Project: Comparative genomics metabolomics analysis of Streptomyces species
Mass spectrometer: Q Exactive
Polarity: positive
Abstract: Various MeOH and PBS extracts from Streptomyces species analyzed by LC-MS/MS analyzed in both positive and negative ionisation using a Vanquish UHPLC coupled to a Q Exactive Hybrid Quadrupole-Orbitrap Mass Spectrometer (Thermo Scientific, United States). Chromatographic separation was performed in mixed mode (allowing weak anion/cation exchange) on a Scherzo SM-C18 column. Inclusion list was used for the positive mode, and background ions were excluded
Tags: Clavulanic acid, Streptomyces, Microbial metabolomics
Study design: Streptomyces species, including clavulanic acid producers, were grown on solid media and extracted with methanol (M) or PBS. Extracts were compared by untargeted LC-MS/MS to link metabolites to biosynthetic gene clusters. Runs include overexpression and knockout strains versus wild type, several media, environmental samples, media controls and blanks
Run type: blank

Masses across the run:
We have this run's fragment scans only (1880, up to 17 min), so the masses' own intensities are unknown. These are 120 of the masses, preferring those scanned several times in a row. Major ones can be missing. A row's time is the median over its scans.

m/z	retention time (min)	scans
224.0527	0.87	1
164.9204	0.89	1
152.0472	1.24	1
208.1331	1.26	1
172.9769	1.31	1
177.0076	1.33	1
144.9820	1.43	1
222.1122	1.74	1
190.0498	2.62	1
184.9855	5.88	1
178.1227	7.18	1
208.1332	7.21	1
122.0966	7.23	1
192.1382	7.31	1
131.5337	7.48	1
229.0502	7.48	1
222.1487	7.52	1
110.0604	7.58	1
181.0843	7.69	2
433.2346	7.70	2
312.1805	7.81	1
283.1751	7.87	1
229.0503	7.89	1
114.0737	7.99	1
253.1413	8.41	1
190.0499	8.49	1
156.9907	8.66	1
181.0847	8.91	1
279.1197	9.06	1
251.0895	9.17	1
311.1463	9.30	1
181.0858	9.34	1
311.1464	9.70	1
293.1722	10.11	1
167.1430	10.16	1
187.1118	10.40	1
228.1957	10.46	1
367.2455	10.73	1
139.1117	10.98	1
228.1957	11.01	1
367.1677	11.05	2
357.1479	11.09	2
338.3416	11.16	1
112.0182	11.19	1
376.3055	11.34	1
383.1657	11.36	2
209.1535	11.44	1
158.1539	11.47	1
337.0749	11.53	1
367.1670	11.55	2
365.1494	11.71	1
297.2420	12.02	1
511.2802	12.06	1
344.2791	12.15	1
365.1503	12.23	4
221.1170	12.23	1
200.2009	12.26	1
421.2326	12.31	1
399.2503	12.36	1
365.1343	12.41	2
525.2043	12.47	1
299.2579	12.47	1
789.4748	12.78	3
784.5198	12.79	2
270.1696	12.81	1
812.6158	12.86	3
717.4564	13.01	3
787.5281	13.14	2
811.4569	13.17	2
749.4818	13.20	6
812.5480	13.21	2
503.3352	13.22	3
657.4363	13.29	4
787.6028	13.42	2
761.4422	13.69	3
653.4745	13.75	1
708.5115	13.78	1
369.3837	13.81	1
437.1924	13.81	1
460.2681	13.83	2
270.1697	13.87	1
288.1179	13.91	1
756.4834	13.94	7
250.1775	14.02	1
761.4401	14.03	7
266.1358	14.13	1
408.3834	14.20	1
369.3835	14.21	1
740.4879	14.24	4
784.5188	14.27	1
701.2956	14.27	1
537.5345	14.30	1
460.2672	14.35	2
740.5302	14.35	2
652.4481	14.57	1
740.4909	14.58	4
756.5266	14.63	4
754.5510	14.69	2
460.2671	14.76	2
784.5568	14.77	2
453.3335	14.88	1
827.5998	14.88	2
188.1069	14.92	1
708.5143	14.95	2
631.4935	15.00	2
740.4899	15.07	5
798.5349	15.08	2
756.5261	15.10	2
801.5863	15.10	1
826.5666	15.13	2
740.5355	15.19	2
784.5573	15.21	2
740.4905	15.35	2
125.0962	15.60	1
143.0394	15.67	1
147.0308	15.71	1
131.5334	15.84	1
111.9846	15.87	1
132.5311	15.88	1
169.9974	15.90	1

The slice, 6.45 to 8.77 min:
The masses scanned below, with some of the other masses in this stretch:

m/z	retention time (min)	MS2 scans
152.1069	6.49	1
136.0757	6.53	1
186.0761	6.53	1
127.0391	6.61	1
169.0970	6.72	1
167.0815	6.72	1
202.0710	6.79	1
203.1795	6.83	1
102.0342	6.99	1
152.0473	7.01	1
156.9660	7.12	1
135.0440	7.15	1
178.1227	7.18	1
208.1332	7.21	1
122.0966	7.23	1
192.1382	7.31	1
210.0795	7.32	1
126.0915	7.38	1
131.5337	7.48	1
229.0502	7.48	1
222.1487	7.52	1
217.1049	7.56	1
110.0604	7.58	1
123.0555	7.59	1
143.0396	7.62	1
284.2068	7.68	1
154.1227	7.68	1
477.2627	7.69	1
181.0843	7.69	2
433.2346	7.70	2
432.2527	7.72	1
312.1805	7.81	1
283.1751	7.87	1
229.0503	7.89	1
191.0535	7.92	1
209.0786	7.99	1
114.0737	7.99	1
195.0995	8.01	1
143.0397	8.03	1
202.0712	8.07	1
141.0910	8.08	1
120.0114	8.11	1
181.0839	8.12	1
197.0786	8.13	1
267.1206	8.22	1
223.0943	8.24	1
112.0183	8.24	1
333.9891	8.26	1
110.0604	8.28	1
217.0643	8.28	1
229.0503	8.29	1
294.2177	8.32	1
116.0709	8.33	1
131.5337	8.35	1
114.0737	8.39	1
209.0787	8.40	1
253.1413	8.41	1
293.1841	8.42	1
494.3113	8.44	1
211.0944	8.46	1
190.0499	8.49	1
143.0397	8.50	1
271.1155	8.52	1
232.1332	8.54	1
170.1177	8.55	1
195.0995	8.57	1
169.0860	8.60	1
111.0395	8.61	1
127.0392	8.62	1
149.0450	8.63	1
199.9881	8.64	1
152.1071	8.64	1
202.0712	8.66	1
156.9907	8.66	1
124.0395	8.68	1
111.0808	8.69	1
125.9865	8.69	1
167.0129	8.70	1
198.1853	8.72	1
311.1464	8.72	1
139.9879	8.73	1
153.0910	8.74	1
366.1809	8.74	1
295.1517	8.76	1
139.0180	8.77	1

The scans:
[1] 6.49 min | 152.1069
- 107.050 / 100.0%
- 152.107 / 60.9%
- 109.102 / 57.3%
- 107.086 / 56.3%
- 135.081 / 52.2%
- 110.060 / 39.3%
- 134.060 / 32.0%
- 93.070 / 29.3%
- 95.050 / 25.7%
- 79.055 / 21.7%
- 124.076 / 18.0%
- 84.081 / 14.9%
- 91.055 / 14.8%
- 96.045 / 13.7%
Composition C9H14NO+; not identified further.
Annotated peaks: 79.055 C6H7+ (loss of C3H7NO); 84.081 C5H10N+ (loss of C4H4O); 91.055 C7H7+ (loss of C2H7NO); 93.070 C7H9+ (loss of C2H5NO); 95.050 C6H7O+ (loss of C3H7N); 96.045 C5H6NO+ (loss of C4H8); 107.050 C7H7O+ (loss of C2H7N); 107.086 C8H11+ (loss of CH3NO); 109.102 C8H13+ (loss of HNCO); 110.060 C6H8NO+ (loss of C3H6); 124.076 C7H10NO+ (loss of C2H4); 135.081 C9H11O+ (loss of NH3); 152.107 C9H14NO+ precursor

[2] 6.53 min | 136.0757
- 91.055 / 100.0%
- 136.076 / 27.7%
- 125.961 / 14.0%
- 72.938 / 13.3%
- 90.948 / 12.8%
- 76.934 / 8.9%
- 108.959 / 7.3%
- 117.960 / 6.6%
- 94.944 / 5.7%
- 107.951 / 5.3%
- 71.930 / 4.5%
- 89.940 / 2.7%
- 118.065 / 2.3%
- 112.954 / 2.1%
Composition C8H10NO+; not identified further.
Annotated peaks: 91.055 C7H7+ (loss of CH3NO); 136.076 C8H10NO+ precursor

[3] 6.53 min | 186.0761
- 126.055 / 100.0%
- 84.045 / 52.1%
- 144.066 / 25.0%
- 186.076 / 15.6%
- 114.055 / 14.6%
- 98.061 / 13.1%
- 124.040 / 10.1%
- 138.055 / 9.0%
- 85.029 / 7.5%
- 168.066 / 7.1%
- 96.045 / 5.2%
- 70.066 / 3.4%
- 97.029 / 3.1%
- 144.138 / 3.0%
Composition C8H12NO4+; not identified further.
Annotated peaks: 84.045 C4H6NO+; 85.029 C4H5O2+; 96.045 C5H6NO+ (loss of C3H6O3); 98.061 C5H8NO+ (loss of C3H4O3); 114.055 C5H8NO2+ (loss of C3H4O2); 124.040 C6H6NO2+ (loss of C2H6O2); 126.055 C6H8NO2+ (loss of C2H4O2); 138.055 C7H8NO2+ (loss of CH4O2); 144.066 C6H10NO3+ (loss of C2H2O); 168.066 C8H10NO3+ (loss of H2O); 186.076 C8H12NO4+ precursor

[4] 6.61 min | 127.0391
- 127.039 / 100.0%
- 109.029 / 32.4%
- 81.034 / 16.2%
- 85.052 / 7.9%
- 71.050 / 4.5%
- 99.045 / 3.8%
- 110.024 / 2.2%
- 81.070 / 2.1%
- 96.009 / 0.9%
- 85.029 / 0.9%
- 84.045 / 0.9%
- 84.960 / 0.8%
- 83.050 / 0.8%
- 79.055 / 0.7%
Composition C6H7O3+; not identified further.
Annotated peaks: 71.050 C4H7O+ (loss of C2O2); 81.034 C5H5O+ (loss of CH2O2); 99.045 C5H7O2+ (loss of CO); 109.029 C6H5O2+ (loss of H2O); 127.039 C6H7O3+ precursor

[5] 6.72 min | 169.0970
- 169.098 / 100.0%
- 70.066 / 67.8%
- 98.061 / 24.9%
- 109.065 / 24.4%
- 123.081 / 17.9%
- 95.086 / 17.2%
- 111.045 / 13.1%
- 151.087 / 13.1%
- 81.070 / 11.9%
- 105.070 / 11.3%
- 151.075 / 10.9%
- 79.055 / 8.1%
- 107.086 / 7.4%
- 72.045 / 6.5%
Composition C8H13N2O2+; not identified further.
Annotated peaks: 70.066 C4H8N+ (loss of C4H5NO2); 72.045 C3H6NO+ (loss of C5H7NO); 79.055 C6H7+ (loss of C2H6N2O2); 81.070 C6H9+ (loss of C2H4N2O2); 95.086 C7H11+ (loss of CH2N2O2); 98.061 C5H8NO+ (loss of C3H5NO); 109.065 C7H9O+ (loss of CH4N2O); 111.045 C6H7O2+ (loss of C2H6N2); 151.087 C8H11N2O+ (loss of H2O); 169.098 C8H13N2O2+ precursor

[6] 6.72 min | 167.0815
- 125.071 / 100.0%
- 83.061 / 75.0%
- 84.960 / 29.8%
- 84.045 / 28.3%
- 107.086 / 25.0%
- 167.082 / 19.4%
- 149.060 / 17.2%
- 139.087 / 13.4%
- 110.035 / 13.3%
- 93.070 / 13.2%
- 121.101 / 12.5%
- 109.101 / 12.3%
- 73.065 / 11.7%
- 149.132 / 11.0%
Composition C8H11N2O2+; not identified further.
Annotated peaks: 73.065 C4H9O+ (loss of C4H2N2O); 83.061 C4H7N2+ (loss of C4H4O2); 84.045 C4H6NO+ (loss of C4H5NO); 93.070 C7H9+ (loss of CH2N2O2); 125.071 C6H9N2O+ (loss of C2H2O); 139.087 C7H11N2O+ (loss of CO); 167.082 C8H11N2O2+ precursor

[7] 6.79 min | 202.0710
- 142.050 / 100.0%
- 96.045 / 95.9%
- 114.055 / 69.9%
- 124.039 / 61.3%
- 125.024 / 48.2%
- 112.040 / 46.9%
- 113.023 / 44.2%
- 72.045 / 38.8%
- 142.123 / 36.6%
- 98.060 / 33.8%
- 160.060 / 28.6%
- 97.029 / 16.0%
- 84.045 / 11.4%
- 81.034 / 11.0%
Composition C8H12NO5+; not identified further.
Annotated peaks: 72.045 C3H6NO+; 81.034 C5H5O+; 84.045 C4H6NO+; 96.045 C5H6NO+; 97.029 C5H5O2+; 98.060 C5H8NO+; 112.040 C5H6NO2+ (loss of C3H6O3); 113.023 C5H5O3+ (loss of C3H7NO2); 114.055 C5H8NO2+ (loss of C3H4O3); 124.039 C6H6NO2+ (loss of C2H6O3); 125.024 C6H5O3+ (loss of C2H7NO2); 142.050 C6H8NO3+ (loss of C2H4O2); 160.060 C6H10NO4+ (loss of C2H2O)
Structure candidates, most likely first: 29% CC(=O)NC1C(=O)OC(CO)C(O)C1O as [M+H-H2O]+; 12% CC(=O)NC1=CC(O)C(CO)OC1=O as [M+H]+; 5% CC(=O)NC1C2OCC(O2)C2OC12O as [M+H]+; 54% other

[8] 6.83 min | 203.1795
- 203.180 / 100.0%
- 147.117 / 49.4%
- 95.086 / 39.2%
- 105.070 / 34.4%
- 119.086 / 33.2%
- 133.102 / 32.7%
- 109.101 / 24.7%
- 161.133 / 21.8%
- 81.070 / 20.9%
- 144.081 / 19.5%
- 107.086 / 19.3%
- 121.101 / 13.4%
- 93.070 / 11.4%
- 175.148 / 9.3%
Level 4: C15H23+.
Annotated peaks: 81.070 C6H9+; 93.070 C7H9+; 95.086 C7H11+; 105.070 C8H9+ (loss of C7H14); 107.086 C8H11+ (loss of C7H12); 109.101 C8H13+ (loss of C7H10); 119.086 C9H11+ (loss of C6H12); 121.101 C9H13+ (loss of C6H10); 133.102 C10H13+ (loss of C5H10); 147.117 C11H15+ (loss of C4H8); 161.133 C12H17+ (loss of C3H6); 175.148 C13H19+ (loss of C2H4); 203.180 C15H23+ precursor

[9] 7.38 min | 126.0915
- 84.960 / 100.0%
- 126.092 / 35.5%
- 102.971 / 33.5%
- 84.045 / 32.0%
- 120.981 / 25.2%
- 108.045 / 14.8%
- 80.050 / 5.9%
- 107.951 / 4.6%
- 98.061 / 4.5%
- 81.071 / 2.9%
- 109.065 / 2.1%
Best ion formula, uncertain: C7H12NO+. This ion alone may not settle the call. Much of the strong signal is not assigned to this ion.

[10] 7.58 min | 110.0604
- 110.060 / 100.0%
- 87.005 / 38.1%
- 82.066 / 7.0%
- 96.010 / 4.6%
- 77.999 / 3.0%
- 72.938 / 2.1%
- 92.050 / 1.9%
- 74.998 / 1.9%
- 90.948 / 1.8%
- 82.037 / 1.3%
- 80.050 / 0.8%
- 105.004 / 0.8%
Composition C6H8NO+; not identified further. May be an in-source fragment.

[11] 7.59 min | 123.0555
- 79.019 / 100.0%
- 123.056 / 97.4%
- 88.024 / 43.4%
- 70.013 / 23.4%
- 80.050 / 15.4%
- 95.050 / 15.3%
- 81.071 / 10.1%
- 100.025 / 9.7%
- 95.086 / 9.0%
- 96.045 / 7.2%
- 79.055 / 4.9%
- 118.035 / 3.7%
Tentatively Nicotinamide, NC(=O)c1cccnc1 or a related isomer (C6H6N2O, [M+H]+).
Annotated peaks: 79.019 C5H3O+ (loss of CH4N2); 80.050 C5H6N+ (loss of HNCO); 96.045 C5H6NO+ (loss of HCN); 123.056 C6H7N2O+ precursor
Structure candidates for C6H6N2O [M+H]+, most likely first: 36% Nicotinamide, NC(=O)c1cccnc1; 64% other

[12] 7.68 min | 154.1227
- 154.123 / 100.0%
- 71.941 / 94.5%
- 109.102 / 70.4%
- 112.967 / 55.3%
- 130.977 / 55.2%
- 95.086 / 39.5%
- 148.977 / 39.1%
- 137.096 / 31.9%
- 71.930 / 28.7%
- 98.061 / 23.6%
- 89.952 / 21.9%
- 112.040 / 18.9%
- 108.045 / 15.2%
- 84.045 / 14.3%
Best ion formula, uncertain: C9H16NO+. May be an in-source fragment.

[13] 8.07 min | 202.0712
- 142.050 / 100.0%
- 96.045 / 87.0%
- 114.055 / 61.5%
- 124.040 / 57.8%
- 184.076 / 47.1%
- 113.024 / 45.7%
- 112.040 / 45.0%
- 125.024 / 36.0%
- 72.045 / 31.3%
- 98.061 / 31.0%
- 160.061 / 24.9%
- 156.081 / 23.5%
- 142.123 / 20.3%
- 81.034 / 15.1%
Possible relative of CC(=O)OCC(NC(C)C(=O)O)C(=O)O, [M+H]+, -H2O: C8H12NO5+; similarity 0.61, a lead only. Ranked ion formulas (unconfirmed): C8H12NO5+ 0.74. Assuming C8H12NO5+: fragment formulas: 160.061 C6H10NO4+, 142.050 C6H8NO3+, 125.024 C6H5O3+, 124.040 C6H6NO2+, 114.055 C5H8NO2+, 113.024 C5H5O3+, 112.040 C5H6NO2+, 98.061 C5H8NO+, 96.045 C5H6NO+, 81.034 C5H5O+, 72.045 C3H6NO+. Losses from the precursor: C2H2O to 160.061, C2H4O2 to 142.050.

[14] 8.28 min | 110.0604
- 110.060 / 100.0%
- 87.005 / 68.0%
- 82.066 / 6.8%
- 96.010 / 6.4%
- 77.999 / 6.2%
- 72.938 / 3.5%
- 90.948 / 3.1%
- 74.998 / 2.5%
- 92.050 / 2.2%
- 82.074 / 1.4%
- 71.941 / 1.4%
Best ion formula, uncertain: C6H8NO+.

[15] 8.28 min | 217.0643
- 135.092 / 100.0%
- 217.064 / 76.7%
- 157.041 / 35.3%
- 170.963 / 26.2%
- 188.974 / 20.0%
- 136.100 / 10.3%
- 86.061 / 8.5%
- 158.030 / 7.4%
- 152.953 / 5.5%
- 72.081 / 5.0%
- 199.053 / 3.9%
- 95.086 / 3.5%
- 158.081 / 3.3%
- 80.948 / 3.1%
By mass alone: 135.092 C8H11N2+, 86.061 C4H8NO+.

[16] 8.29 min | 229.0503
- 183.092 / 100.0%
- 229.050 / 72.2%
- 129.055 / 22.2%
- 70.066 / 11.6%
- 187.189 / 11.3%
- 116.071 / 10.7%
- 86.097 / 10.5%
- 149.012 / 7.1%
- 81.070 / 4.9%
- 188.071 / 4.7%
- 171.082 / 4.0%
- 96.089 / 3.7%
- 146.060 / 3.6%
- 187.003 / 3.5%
By mass alone: 70.066 C4H8N+.

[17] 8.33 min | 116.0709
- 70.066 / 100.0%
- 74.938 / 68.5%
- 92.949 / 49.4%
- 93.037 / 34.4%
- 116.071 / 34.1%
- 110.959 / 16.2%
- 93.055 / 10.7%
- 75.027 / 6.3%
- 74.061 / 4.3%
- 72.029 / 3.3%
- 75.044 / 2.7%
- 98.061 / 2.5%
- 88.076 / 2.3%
[M+H]+ of C5H9NO2, probably Proline, O=C(O)C1CCCN1. Much of the strong signal is not assigned to this ion.

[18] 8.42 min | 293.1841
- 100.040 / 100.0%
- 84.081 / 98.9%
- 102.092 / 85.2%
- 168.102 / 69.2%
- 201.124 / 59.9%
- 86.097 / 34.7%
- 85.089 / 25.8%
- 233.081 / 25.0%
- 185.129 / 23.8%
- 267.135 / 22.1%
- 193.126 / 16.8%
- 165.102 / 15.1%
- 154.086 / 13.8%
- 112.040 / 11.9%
By mass alone: 165.102 C9H13N2O+, 154.086 C8H12NO2+, 112.040 C5H6NO2+, 102.092 C5H12NO+, 100.040 C4H6NO2+, 86.097 C5H12N+, 84.081 C5H10N+. Often a marker: 86.097 (leucine or isoleucine immonium), 84.081 (lysine or pipecolate immonium); isomers are possible.

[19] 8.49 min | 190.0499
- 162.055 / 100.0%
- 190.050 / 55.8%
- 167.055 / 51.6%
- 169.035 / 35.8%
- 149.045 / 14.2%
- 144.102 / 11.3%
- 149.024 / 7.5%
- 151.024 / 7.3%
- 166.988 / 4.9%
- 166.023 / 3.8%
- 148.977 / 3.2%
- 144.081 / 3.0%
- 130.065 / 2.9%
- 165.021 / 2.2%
Best ion formula, uncertain: C10H8NO3+.

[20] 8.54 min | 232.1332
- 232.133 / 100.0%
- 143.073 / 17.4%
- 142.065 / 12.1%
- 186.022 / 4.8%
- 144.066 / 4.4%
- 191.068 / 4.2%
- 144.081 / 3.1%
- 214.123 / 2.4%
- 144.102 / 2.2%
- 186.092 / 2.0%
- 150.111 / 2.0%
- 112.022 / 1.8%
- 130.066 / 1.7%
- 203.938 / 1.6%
Ranked ion formulas (unconfirmed): C14H18NO2+ 0.92. If right, neutral C14H17NO2, [M+H]+. Assuming C14H18NO2+: assigned ions: 214.123 C14H16NO+, 186.092 C12H12NO+, 144.102 C7H14NO2+, 144.081 C10H10N+, 142.065 C10H8N+, 130.066 C9H8N+. Losses from the precursor: H2O to 214.123, C2H6O to 186.092.

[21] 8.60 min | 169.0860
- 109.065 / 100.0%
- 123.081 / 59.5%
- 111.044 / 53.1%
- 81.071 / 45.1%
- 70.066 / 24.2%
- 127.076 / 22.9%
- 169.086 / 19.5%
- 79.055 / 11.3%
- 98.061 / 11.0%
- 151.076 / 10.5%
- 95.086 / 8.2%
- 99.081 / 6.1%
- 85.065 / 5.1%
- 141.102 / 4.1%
Losses from the precursor: H2O to 151.076, C2H2O to 127.076, CH2O2 to 123.081, C2H4O2 to 109.065. By mass alone: 127.076 C7H11O2+, 123.081 C8H11O+, 111.044 C6H7O2+, 109.065 C7H9O+, 99.081 C6H11O+, 98.061 C5H8NO+, 95.086 C7H11+, 85.065 C5H9O+, 81.071 C6H9+, 79.055 C6H7+.

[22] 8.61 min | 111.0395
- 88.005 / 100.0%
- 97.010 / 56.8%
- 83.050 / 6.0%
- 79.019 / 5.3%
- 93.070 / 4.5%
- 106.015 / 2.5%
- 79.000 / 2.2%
Unknown.

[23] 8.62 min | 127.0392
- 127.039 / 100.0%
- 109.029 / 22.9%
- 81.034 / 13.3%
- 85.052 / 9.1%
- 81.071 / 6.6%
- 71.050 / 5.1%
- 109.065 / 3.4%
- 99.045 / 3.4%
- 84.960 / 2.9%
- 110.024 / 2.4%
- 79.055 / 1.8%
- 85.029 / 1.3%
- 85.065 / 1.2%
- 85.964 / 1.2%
Composition C6H7O3+; not identified further. This scan alone may not settle the call.
Annotated peaks: 71.050 C4H7O+ (loss of C2O2); 81.034 C5H5O+ (loss of CH2O2); 85.029 C4H5O2+ (loss of C2H2O); 99.045 C5H7O2+ (loss of CO); 109.029 C6H5O2+ (loss of H2O); 127.039 C6H7O3+ precursor

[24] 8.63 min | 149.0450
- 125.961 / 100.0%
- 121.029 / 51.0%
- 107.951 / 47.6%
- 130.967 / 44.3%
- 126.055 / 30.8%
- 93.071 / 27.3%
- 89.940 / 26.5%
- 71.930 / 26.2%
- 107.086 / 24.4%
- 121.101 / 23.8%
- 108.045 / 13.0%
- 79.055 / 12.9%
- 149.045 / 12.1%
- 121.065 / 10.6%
By mass alone: 126.055 C6H8NO2+.

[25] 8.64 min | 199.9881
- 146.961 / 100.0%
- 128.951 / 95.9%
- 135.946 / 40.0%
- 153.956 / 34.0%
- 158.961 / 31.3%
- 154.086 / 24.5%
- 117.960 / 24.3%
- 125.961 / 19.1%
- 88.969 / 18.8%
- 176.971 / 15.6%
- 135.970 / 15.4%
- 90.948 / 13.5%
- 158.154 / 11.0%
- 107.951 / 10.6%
Reads as inorganic or metal-containing ion.

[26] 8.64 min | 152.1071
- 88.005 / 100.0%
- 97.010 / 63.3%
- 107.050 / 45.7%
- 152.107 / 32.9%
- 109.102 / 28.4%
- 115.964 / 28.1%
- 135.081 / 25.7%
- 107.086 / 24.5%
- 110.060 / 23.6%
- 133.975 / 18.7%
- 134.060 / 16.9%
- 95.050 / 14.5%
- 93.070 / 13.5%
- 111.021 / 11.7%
Composition C9H14NO+; not identified further.

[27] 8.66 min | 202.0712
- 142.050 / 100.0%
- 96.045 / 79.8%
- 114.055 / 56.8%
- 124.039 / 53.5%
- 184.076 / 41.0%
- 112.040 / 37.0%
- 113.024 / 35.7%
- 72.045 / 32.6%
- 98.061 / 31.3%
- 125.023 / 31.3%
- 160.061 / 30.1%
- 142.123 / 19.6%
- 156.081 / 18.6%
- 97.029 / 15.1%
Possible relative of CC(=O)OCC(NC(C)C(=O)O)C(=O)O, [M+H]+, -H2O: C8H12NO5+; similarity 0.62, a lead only. Ranked ion formulas (unconfirmed): C8H12NO5+ 0.60. Assuming C8H12NO5+: fragment formulas: 160.061 C6H10NO4+, 142.050 C6H8NO3+, 125.023 C6H5O3+, 124.039 C6H6NO2+, 114.055 C5H8NO2+, 113.024 C5H5O3+, 112.040 C5H6NO2+, 98.061 C5H8NO+, 97.029 C5H5O2+, 96.045 C5H6NO+, 72.045 C3H6NO+. Losses from the precursor: C2H2O to 160.061, C2H4O2 to 142.050.

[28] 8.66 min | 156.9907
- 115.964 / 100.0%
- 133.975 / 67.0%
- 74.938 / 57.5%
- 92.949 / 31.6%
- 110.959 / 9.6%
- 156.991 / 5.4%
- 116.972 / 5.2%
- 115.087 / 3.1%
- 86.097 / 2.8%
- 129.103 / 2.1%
Reads as inorganic or metal-containing ion.

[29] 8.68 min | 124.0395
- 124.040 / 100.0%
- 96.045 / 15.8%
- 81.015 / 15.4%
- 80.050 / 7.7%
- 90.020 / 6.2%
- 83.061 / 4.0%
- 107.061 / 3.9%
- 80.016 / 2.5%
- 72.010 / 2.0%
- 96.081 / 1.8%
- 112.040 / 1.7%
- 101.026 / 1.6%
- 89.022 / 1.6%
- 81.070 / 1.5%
Ion C6H6NO2+, likely [M+H]+ of C6H5NO2; structure open.

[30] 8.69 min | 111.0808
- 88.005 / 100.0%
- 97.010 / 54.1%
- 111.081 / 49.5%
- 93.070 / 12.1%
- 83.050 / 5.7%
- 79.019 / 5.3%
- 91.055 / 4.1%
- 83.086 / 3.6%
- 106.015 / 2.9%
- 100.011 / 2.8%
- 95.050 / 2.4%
Composition C7H11O+; not identified further. May be an in-source fragment. Much of the strong signal is not assigned to this ion.

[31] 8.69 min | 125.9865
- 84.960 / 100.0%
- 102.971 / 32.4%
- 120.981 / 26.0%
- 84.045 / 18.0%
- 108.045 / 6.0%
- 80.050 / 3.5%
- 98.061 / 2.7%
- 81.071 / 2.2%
Likely calcium adduct ion: CaC3H4NO2+.

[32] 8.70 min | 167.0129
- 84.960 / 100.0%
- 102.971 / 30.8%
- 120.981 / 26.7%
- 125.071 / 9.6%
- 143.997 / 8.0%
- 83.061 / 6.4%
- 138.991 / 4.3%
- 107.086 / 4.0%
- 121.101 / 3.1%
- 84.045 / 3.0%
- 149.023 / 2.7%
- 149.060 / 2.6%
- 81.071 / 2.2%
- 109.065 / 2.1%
Reads as inorganic or metal-containing ion.

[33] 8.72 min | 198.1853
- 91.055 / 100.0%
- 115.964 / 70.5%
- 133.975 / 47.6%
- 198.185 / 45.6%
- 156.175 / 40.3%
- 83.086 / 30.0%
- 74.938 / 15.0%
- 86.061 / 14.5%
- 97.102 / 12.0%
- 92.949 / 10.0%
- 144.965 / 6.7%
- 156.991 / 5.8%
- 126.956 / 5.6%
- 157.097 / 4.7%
Best ion formula, uncertain: C12H24NO+. This spectrum alone may not be enough to confirm it.
Annotated peaks: 83.086 C6H11+; 86.061 C4H8NO+; 91.055 C7H7+; 97.102 C7H13+; 156.175 C10H22N+ (loss of C2H2O); 198.185 C12H24NO+ precursor
Structure candidates for C12H23NO [M+H]+, most likely first: 10% N-[(E)-dec-2-enyl]acetamide, CCCCCCCC=CCNC(C)=O; 90% other

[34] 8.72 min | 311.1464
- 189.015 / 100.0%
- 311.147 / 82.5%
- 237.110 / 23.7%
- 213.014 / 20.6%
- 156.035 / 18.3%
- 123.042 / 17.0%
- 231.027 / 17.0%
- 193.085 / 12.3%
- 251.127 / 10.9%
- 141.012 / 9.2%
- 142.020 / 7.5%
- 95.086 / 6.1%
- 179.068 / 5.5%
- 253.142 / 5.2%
Best ion formula, uncertain: C14H24NaO6+. This scan alone may not settle the call.

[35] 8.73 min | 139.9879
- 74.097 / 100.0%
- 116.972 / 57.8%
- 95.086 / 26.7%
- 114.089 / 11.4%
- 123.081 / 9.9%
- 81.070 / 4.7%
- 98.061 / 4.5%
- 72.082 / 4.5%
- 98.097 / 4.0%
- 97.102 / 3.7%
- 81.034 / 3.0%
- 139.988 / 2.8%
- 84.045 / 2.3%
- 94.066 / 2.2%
Reads as inorganic or metal-containing ion. This scan alone may not settle the call.

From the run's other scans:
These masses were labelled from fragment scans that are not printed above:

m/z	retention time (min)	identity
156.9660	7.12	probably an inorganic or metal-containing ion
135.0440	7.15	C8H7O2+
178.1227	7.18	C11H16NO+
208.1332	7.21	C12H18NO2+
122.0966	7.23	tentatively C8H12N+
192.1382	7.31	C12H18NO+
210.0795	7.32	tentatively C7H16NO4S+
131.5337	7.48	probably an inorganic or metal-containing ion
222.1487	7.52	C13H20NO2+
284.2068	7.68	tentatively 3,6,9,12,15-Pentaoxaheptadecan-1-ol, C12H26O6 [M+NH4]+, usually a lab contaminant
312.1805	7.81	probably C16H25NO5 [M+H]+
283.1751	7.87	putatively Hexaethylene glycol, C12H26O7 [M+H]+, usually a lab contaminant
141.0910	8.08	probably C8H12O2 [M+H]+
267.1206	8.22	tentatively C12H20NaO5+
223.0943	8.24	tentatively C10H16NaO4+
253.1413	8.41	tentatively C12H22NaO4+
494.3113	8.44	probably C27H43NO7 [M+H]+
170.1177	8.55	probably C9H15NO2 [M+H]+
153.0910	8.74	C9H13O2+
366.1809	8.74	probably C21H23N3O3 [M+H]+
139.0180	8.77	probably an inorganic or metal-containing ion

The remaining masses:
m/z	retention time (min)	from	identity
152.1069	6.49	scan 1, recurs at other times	C9H14NO+ (perhaps background, or a peak's tail)
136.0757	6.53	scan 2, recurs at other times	C8H10NO+ (perhaps background, or a peak's tail)
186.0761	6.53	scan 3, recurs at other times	C8H12NO4+ (perhaps background, or a peak's tail)
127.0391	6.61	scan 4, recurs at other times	C6H7O3+ (perhaps background, or a peak's tail)
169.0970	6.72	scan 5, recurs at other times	C8H13N2O2+ (perhaps background, or a peak's tail)
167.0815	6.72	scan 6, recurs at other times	C8H11N2O2+ (perhaps background, or a peak's tail)
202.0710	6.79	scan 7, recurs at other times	C8H12NO5+ (perhaps background, or a peak's tail)
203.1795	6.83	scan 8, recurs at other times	C15H23+ (perhaps background, or a peak's tail)
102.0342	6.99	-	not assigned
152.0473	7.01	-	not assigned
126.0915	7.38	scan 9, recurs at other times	tentatively C7H12NO+ (the spectrum may be mixed) (perhaps background, or a peak's tail)
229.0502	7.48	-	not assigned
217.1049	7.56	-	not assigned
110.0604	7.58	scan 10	probably C6H8NO+
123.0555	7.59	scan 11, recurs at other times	tentatively Nicotinamide or an isomer, C6H6N2O [M+H]+ (perhaps background, or a peak's tail)
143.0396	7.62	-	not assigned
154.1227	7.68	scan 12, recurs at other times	tentatively C9H16NO+ (perhaps background, or a peak's tail)
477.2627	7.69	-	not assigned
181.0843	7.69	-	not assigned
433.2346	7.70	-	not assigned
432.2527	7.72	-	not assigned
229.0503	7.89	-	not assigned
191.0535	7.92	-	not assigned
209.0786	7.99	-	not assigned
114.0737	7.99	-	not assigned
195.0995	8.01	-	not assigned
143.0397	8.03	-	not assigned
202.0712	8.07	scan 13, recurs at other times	not assigned (perhaps background, or a peak's tail)
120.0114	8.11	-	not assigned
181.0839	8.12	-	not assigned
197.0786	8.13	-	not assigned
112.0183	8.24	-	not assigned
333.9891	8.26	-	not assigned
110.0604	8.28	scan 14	tentatively C6H8NO+
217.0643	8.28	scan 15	not assigned
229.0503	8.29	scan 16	not assigned
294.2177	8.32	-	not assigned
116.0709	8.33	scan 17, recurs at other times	likely Proline, C5H9NO2 [M+H]+ (the spectrum may be mixed) (perhaps background, or a peak's tail)
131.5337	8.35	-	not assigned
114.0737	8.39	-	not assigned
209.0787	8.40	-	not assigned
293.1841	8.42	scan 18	not assigned
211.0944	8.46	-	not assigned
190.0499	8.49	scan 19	tentatively C10H8NO3+
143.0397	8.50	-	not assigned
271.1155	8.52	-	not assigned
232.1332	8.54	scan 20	not assigned
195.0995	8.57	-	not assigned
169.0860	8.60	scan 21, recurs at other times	not assigned (perhaps background, or a peak's tail)
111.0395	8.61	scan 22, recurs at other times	not assigned (perhaps background, or a peak's tail)
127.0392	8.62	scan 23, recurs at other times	probably C6H7O3+ (perhaps background, or a peak's tail)
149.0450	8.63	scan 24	not assigned
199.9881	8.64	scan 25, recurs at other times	probably an inorganic or metal-containing ion (perhaps background, or a peak's tail)
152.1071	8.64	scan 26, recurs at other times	probably C9H14NO+ (perhaps background, or a peak's tail)
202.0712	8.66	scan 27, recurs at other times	not assigned (perhaps background, or a peak's tail)
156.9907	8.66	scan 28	probably an inorganic or metal-containing ion
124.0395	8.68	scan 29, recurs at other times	probably C6H5NO2 [M+H]+ (perhaps background, or a peak's tail)
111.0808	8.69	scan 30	probably C7H11O+ (the spectrum may be mixed)
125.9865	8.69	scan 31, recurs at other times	probably a calcium adduct ion (perhaps background, or a peak's tail)
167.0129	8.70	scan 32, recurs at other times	probably an inorganic or metal-containing ion (perhaps background, or a peak's tail)
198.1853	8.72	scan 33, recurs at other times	tentatively C12H24NO+ (perhaps background, or a peak's tail)
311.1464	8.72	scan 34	tentatively C14H24NaO6+
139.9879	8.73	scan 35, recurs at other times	probably an inorganic or metal-containing ion (perhaps background, or a peak's tail)
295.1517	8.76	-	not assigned